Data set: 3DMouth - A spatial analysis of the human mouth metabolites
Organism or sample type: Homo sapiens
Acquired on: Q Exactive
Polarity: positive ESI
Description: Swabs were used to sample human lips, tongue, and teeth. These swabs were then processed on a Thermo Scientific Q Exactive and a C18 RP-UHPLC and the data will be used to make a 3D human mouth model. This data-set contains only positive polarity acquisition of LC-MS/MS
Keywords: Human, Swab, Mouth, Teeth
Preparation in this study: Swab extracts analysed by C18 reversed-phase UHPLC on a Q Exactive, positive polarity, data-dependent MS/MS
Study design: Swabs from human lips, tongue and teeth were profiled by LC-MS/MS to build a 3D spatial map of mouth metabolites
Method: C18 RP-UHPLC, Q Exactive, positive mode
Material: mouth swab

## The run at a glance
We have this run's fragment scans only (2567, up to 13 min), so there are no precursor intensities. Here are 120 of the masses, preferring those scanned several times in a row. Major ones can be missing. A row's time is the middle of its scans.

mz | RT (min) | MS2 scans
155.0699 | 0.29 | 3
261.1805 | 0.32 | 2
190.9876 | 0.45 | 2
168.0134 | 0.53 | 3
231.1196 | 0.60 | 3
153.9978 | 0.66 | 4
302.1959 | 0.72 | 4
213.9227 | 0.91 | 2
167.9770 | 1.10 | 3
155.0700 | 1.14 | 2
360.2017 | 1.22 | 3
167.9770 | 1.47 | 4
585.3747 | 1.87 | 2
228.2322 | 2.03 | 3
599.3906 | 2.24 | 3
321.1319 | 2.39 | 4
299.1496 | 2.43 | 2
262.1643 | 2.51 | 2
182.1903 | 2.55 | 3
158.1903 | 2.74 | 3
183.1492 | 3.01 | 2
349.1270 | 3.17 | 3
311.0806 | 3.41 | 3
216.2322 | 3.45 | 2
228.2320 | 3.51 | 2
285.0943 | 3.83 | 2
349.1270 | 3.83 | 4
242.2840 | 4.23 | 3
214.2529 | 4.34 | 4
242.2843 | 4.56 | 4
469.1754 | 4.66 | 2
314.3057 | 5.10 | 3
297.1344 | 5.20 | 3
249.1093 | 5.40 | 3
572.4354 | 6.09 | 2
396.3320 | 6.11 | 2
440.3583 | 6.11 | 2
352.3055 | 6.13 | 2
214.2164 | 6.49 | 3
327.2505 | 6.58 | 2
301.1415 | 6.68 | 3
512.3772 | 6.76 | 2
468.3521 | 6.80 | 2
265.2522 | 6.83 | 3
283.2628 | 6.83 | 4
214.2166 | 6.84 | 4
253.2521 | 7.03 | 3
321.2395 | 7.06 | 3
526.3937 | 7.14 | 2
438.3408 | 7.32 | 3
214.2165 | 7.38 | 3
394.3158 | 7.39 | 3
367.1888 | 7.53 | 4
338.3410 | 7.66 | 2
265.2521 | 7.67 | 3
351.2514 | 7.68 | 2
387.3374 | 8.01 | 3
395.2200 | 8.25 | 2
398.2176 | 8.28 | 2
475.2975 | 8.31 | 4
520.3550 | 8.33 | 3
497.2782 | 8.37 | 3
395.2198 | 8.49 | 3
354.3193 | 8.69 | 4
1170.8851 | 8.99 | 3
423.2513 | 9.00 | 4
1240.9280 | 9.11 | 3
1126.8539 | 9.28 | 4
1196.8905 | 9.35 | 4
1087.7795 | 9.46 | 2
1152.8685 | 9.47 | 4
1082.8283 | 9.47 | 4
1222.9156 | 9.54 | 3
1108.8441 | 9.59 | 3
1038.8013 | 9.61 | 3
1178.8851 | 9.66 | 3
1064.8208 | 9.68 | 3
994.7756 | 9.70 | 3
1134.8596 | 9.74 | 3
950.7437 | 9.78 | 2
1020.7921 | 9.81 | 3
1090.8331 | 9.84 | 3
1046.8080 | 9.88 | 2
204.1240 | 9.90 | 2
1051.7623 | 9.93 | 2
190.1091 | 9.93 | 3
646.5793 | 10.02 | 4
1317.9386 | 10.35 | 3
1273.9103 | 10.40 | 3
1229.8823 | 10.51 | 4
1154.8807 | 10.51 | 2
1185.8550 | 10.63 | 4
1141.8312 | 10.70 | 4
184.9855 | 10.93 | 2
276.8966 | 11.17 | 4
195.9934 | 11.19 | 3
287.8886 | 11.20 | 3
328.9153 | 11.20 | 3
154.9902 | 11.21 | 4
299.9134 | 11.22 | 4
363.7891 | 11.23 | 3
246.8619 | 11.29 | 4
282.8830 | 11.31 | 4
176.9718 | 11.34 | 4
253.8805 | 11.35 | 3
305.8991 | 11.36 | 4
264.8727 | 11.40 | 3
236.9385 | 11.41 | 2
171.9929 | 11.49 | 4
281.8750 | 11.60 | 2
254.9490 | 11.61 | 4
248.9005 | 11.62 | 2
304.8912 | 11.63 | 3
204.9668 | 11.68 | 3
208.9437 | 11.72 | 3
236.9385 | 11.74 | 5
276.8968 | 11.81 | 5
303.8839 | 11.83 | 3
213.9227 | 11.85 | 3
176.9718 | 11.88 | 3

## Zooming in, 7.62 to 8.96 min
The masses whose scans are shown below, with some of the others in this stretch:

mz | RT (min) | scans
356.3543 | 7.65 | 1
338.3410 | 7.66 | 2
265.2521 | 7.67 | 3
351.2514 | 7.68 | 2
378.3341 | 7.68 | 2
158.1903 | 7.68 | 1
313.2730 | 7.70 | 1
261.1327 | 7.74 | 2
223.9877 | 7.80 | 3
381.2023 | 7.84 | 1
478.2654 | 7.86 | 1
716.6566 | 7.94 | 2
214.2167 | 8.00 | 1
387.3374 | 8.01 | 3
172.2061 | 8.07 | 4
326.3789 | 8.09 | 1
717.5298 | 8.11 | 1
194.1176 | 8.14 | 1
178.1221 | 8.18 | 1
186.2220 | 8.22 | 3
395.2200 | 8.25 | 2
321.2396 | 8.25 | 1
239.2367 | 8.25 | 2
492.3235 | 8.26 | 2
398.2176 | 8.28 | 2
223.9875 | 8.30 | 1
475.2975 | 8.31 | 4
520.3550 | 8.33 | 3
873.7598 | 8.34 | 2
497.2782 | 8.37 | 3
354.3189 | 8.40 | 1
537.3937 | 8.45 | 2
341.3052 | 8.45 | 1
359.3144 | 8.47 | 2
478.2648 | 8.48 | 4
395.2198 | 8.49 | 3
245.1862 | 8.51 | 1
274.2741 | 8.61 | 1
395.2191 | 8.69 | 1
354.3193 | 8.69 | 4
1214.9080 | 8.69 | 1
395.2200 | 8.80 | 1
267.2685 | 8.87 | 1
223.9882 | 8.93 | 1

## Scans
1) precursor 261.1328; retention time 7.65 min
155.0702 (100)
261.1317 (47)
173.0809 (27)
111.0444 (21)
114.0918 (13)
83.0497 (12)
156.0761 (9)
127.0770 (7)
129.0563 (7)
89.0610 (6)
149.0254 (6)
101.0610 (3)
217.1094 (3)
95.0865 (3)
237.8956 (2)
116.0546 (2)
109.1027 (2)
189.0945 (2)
Reads as magnesium adduct ion (MgC12H19N3O2+). Confidence 0.65.

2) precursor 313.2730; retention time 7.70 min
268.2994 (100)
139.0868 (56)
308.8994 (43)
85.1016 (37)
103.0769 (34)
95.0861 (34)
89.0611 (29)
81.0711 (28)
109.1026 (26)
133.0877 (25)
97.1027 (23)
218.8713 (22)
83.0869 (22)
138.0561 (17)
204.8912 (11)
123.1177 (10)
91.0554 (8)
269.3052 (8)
Fragments with one fitting formula: 123.1177 C9H15+, 109.1026 C8H13+, 103.0769 C5H11O2+, 97.1027 C7H13+, 95.0861 C7H11+, 91.0554 C7H7+, 89.0611 C4H9O2+, 85.1016 C6H13+, 83.0869 C6H11+, 81.0711 C6H9+. Possible markers: 89.0611 (polyethylene glycol unit).

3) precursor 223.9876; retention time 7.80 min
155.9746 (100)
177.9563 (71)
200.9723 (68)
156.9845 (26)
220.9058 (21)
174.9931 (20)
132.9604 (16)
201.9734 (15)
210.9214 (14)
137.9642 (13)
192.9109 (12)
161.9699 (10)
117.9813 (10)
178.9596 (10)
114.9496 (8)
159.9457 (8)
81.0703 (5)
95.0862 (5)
Reads as inorganic or metal-containing ion. Confidence 0.80.

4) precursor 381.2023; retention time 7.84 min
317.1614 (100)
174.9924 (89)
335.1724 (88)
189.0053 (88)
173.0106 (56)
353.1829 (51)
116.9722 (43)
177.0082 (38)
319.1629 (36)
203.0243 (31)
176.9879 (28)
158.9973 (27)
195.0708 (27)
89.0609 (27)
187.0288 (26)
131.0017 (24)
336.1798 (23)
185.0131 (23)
Precursor loses CH3NO to 336.1798. Fragments with one fitting formula: 89.0609 C4H9O2+. Possible markers: 89.0609 (polyethylene glycol unit).

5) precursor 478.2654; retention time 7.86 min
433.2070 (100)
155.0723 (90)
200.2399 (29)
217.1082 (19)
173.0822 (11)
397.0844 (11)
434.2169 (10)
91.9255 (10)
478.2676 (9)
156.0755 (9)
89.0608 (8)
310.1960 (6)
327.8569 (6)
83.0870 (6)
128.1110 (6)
Tentative formulas, best first: C22H40NO10+ 0.34. Precursor loses C2H7N to 433.2070. Fragments with one fitting formula: 89.0608 C4H9O2+, 83.0870 C6H11+.

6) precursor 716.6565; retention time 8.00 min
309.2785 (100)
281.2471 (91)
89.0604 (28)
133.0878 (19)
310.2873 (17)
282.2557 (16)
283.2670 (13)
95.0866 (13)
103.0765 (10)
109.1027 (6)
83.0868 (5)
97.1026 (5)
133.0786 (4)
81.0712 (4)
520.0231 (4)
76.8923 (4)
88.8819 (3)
Fragments with one fitting formula: 109.1027 C8H13+, 103.0765 C5H11O2+, 95.0866 C7H11+, 89.0604 C4H9O2+, 83.0868 C6H11+. Possible markers: 89.0604 (polyethylene glycol unit).

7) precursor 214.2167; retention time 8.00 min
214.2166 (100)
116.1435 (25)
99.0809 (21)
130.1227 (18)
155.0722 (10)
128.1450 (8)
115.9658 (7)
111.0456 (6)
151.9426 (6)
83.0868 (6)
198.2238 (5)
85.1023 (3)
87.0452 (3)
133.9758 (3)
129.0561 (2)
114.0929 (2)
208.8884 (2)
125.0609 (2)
C13H28NO+; most likely C13H27NO as [M+H]+. No structure assigned. A better scan would help confirm this. Confidence 0.91.
Peak assignments: 83.0868: C6H11+ (C7H17NO lost); 85.1023: C6H13+ (C7H15NO lost); 99.0809: C6H11O+ (C7H17N lost); 114.0929: C6H12NO+ (C7H16 lost); 116.1435: C7H18N+ (C6H10O lost); 128.1450: C8H18N+ (C5H10O lost); 130.1227: C7H16NO+ (C6H12 lost); 214.2166: C13H28NO+ precursor

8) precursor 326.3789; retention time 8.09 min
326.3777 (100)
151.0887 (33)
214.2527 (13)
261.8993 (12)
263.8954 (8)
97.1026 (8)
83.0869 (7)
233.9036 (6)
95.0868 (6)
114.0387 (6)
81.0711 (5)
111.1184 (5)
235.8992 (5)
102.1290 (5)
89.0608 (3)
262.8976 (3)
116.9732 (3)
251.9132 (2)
Best ion formula, uncertain: C22H48N+. The call may need more than this one scan.

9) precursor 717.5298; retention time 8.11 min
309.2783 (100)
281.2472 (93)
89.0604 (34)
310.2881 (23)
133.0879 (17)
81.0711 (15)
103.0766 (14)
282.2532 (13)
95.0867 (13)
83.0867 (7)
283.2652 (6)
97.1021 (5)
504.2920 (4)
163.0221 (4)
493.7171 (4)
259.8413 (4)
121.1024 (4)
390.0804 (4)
Fragments with one fitting formula: 103.0766 C5H11O2+, 97.1021 C7H13+, 95.0867 C7H11+, 89.0604 C4H9O2+, 83.0867 C6H11+, 81.0711 C6H9+. Possible markers: 89.0604 (polyethylene glycol unit).

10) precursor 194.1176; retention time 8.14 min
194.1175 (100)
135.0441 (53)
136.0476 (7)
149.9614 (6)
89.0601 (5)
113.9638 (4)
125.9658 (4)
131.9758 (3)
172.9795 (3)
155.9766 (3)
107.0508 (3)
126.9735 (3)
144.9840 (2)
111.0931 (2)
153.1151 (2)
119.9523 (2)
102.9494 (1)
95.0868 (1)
The ion is C11H16NO2+. A better scan would help confirm this. Confidence 0.93.
Peak assignments: 107.0508: C7H7O+ (C4H9NO lost); 135.0441: C8H7O2+ (C3H9N lost); 194.1175: C11H16NO2+ precursor

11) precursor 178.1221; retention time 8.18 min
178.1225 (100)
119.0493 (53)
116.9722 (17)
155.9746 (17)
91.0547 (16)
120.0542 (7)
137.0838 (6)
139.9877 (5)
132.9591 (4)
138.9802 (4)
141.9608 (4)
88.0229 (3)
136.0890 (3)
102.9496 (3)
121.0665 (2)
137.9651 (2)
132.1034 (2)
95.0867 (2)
The ion is C11H16NO+. A better scan would help confirm this. Confidence 0.96.
Candidates for C11H16NO [M]+, with the chance of each: 6% trimethyl-(4-methylbenzoyl)azanium, Cc1ccc(C(=O)[N+](C)(C)C)cc1; 5% (2-formylphenyl)methyl-trimethylazanium, C[N+](C)(C)Cc1ccccc1C=O; 4% [(E)-2-(4-hydroxyphenyl)ethenyl]-trimethylazanium, C[N+](C)(C)C=Cc1ccc(O)cc1; 85% something else
Peak assignments: 91.0547: C7H7+ (C4H9NO lost); 119.0493: C8H7O+ (C3H9N lost); 121.0665: C8H9O+ (C3H7N lost); 137.0838: C8H11NO+•; 178.1225: C11H16NO+ precursor

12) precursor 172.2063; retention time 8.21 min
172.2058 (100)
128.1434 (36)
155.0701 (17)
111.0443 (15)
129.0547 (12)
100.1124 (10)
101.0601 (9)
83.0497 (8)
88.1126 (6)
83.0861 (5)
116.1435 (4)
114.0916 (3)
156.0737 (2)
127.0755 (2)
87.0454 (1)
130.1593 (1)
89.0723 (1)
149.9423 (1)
Best ion formula, uncertain: C11H26N+. The call may need more than this one scan.

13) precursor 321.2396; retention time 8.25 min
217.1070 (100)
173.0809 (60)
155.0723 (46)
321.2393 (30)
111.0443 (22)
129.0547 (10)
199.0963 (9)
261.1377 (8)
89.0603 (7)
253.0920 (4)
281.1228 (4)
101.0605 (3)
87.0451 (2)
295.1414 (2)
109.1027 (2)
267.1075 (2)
Best ion formula, uncertain: C18H34NaO3+. A better scan would help confirm this. Much of the strong signal is not assigned to this ion.

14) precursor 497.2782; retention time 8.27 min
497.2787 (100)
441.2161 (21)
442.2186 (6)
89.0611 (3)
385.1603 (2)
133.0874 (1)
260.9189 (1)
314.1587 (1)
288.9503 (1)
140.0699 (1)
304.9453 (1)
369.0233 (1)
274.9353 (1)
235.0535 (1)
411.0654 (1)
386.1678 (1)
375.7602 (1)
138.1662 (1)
C28H43NaO4P+; most likely C28H43O4P as [M+Na]+. No structure assigned. Another ion of the same compound would help confirm this. Confidence 0.77.
Peak assignments: 441.2161: C24H35NaO4P+ (C4H8 lost); 497.2787: C28H43NaO4P+ precursor

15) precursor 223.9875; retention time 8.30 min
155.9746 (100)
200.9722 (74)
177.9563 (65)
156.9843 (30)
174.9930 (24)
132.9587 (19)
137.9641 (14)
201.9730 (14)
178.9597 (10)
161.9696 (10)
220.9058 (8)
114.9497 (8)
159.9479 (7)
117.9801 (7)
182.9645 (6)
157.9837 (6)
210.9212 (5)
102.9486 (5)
Reads as inorganic or metal-containing ion. Confidence 0.80.

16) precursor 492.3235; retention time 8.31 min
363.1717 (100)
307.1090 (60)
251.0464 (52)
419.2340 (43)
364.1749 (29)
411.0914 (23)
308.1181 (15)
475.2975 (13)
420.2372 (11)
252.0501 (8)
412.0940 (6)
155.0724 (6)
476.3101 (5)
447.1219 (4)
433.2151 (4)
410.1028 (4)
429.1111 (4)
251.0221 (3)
[M+NH4]+ of C28H43O4P; best candidate, uncertain: bis(2,4-ditert-butylphenyl) hydrogen phosphate, CC(C)(C)c1ccc(OP(=O)(O)Oc2ccc(C(C)(C)C)cc2C(C)(C)C)c(C(C)(C)C)c1. Confidence 0.62. Class: Organic phosphoric acids and derivatives.
Candidates for C28H43O4P [M+NH4]+, with the chance of each: 62% bis(2,4-ditert-butylphenyl) hydrogen phosphate, CC(C)(C)c1ccc(OP(=O)(O)Oc2ccc(C(C)(C)C)cc2C(C)(C)C)c(C(C)(C)C)c1; 4% bis(2,6-ditert-butylphenyl) hydrogen phosphate, CC(C)(C)c1cccc(C(C)(C)C)c1OP(=O)(O)Oc1c(C(C)(C)C)cccc1C(C)(C)C; 3% bis(3,5-ditert-butylphenyl) hydrogen phosphate, CC(C)(C)c1cc(OP(=O)(O)Oc2cc(C(C)(C)C)cc(C(C)(C)C)c2)cc(C(C)(C)C)c1; 31% something else
Peak assignments: 251.0464: C12H12O4P+; 307.1090: C16H20O4P+ (C12H27N lost); 308.1181: C16H21O4P+•; 363.1717: C20H28O4P+ (C8H19N lost); 419.2340: C24H36O4P+ (C4H11N lost); 475.2975: C28H44O4P+ (NH3 lost)

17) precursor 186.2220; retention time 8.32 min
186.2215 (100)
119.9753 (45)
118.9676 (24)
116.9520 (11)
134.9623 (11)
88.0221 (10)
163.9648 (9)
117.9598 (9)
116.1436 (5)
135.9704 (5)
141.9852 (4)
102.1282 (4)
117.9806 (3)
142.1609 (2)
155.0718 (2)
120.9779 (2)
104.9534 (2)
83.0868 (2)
Best ion formula, uncertain: C12H28N+. A better scan would help confirm this.

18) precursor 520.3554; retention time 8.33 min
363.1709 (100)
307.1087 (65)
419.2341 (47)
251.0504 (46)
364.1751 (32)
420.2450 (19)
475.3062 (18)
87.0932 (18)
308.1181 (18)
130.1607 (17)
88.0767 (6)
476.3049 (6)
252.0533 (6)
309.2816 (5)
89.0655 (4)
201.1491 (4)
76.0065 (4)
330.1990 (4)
[M+NH4]+ of C30H47O4P; best candidate, uncertain: bis(2,4-ditert-butylphenyl) ethyl phosphate, CCOP(=O)(Oc1ccc(C(C)(C)C)cc1C(C)(C)C)Oc1ccc(C(C)(C)C)cc1C(C)(C)C. Confidence 0.66.
Candidates for C30H47O4P [M+NH4]+, with the chance of each: 66% bis(2,4-ditert-butylphenyl) ethyl phosphate, CCOP(=O)(Oc1ccc(C(C)(C)C)cc1C(C)(C)C)Oc1ccc(C(C)(C)C)cc1C(C)(C)C; 34% something else
Peak assignments: 307.1087: C16H20O4P+; 308.1181: C16H21O4P+•; 363.1709: C20H28O4P+ (C10H23N lost); 419.2341: C24H36O4P+ (C6H15N lost); 420.2450: C24H37O4P+•

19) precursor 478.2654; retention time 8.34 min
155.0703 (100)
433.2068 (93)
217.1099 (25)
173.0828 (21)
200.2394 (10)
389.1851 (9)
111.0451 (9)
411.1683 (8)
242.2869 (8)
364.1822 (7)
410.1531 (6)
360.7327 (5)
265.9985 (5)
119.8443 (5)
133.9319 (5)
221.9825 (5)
Tentative formulas, best first: C22H40NO10+ 0.42. Precursor loses C2H7N to 433.2068. Fragments with one fitting formula: 111.0451 C6H7O2+.

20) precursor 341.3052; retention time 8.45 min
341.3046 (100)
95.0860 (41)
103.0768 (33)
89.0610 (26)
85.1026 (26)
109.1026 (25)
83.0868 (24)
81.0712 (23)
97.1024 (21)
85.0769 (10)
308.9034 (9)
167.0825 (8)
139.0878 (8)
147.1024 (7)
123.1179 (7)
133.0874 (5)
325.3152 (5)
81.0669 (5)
Likely the lipid MG 18:0 (C21H42O4, [M+H-H2O]+). Confidence 0.74.
Peak assignments: 81.0712: C6H9+; 83.0868: C6H11+; 85.1026: C6H13+; 95.0860: C7H11+; 97.1024: C7H13+; 103.0768: C5H11O2+; 109.1026: C8H13+; 123.1179: C9H15+; 147.1024: C7H15O3+ (C14H26 lost); 341.3046: C21H41O3+ precursor

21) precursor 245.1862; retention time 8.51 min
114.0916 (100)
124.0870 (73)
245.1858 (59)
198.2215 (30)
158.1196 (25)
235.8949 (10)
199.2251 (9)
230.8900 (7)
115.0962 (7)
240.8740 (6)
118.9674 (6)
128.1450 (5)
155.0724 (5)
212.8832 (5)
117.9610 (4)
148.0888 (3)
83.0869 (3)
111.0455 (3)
Fragments with one fitting formula: 128.1450 C8H18N+.

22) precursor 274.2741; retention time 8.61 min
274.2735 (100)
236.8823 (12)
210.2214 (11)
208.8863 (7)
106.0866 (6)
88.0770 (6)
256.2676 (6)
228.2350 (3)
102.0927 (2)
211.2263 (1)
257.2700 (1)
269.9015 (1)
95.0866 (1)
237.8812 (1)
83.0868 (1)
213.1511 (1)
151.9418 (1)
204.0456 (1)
The ion is C16H36NO2+. A better scan would help confirm this. Confidence 0.95.
Peak assignments: 83.0868: C6H11+; 95.0866: C7H11+; 210.2214: C14H28N+; 228.2350: C14H30NO+ (C2H6O lost); 274.2735: C16H36NO2+ precursor

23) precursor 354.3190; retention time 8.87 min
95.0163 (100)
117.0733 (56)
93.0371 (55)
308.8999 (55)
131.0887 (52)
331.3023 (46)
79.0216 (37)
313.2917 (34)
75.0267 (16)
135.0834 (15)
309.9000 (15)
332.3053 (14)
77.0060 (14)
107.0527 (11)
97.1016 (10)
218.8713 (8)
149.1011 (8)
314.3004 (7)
Fragments with one fitting formula: 97.1016 C7H13+.

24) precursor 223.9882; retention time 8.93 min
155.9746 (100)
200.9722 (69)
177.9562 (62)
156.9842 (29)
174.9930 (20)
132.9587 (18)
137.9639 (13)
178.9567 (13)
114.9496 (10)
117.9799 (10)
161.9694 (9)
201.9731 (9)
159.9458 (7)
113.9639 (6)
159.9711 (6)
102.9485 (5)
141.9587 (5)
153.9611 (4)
Reads as inorganic or metal-containing ion. Confidence 0.80.

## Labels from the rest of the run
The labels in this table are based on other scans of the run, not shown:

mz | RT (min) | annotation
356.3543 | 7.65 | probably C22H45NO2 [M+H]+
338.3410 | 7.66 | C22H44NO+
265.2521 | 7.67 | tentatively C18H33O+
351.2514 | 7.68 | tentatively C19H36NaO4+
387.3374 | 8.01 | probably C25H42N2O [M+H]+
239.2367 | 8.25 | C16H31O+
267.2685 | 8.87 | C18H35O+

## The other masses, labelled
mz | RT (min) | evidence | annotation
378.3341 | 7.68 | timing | probably [M+Na]+ of the molecule that gives 356.3543 (C22H45NO2)
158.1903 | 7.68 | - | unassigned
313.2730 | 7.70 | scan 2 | unassigned
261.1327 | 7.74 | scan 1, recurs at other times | probably a magnesium adduct ion (perhaps background, or a peak's tail)
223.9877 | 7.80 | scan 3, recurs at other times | probably an inorganic or metal-containing ion (perhaps background, or a peak's tail)
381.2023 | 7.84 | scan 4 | unassigned
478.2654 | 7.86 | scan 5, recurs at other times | unassigned (perhaps background, or a peak's tail)
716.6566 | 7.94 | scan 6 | unassigned
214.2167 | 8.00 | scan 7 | probably C13H27NO [M+H]+
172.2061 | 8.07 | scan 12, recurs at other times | tentatively C11H26N+ (perhaps background, or a peak's tail)
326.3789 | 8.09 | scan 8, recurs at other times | tentatively C22H48N+ (perhaps background, or a peak's tail)
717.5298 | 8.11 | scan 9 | unassigned
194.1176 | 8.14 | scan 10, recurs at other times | probably C11H16NO2+ (perhaps background, or a peak's tail)
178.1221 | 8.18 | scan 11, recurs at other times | probably C11H16NO+ (perhaps background, or a peak's tail)
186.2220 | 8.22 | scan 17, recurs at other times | tentatively C12H28N+ (perhaps background, or a peak's tail)
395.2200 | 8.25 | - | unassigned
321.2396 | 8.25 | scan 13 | tentatively C18H34NaO3+ (the spectrum may be mixed)
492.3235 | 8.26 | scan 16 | tentatively bis(2,4-ditert-butylphenyl) hydrogen phosphate, C28H43O4P [M+NH4]+, usually a lab contaminant
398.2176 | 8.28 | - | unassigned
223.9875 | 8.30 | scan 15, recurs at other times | probably an inorganic or metal-containing ion (perhaps background, or a peak's tail)
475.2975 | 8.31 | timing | probably [M+H]+ of the molecule that gives 492.3235 (C28H43O4P), usually a lab contaminant
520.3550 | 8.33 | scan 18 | tentatively bis(2,4-ditert-butylphenyl) ethyl phosphate, C30H47O4P [M+NH4]+, usually a lab contaminant
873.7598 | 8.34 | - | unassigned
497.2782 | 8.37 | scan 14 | probably C28H43O4P [M+Na]+
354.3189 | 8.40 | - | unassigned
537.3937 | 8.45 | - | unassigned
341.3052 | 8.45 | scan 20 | likely MG 18:0, C21H42O4 [M+H-H2O]+
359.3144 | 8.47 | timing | probably [M+H]+ of the molecule that gives 341.3052 (likely MG 18:0)
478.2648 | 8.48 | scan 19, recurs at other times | unassigned (perhaps background, or a peak's tail)
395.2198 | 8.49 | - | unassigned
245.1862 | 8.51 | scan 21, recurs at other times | unassigned (perhaps background, or a peak's tail)
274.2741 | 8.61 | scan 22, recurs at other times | probably C16H36NO2+ (perhaps background, or a peak's tail)
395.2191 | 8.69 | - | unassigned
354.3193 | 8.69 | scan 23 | unassigned
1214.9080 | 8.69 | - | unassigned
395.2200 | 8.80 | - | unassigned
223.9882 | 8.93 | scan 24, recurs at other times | probably an inorganic or metal-containing ion (perhaps background, or a peak's tail)

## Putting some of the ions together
- At 7.65 min, 2 masses probably come from one molecule, C22H45NO2: 356.3543 [M+H]+ and 378.3341 [M+Na]+.
- At 8.26 min, 2 masses probably come from one molecule, tentatively bis(2,4-ditert-butylphenyl) hydrogen phosphate (C28H43O4P), usually a lab contaminant: 492.3235 [M+NH4]+ and 475.2975 [M+H]+.
- At 8.45 min, 2 masses probably come from one molecule, likely MG 18:0 (C21H42O4): 341.3052 [M+H-H2O]+ and 359.3144 [M+H]+.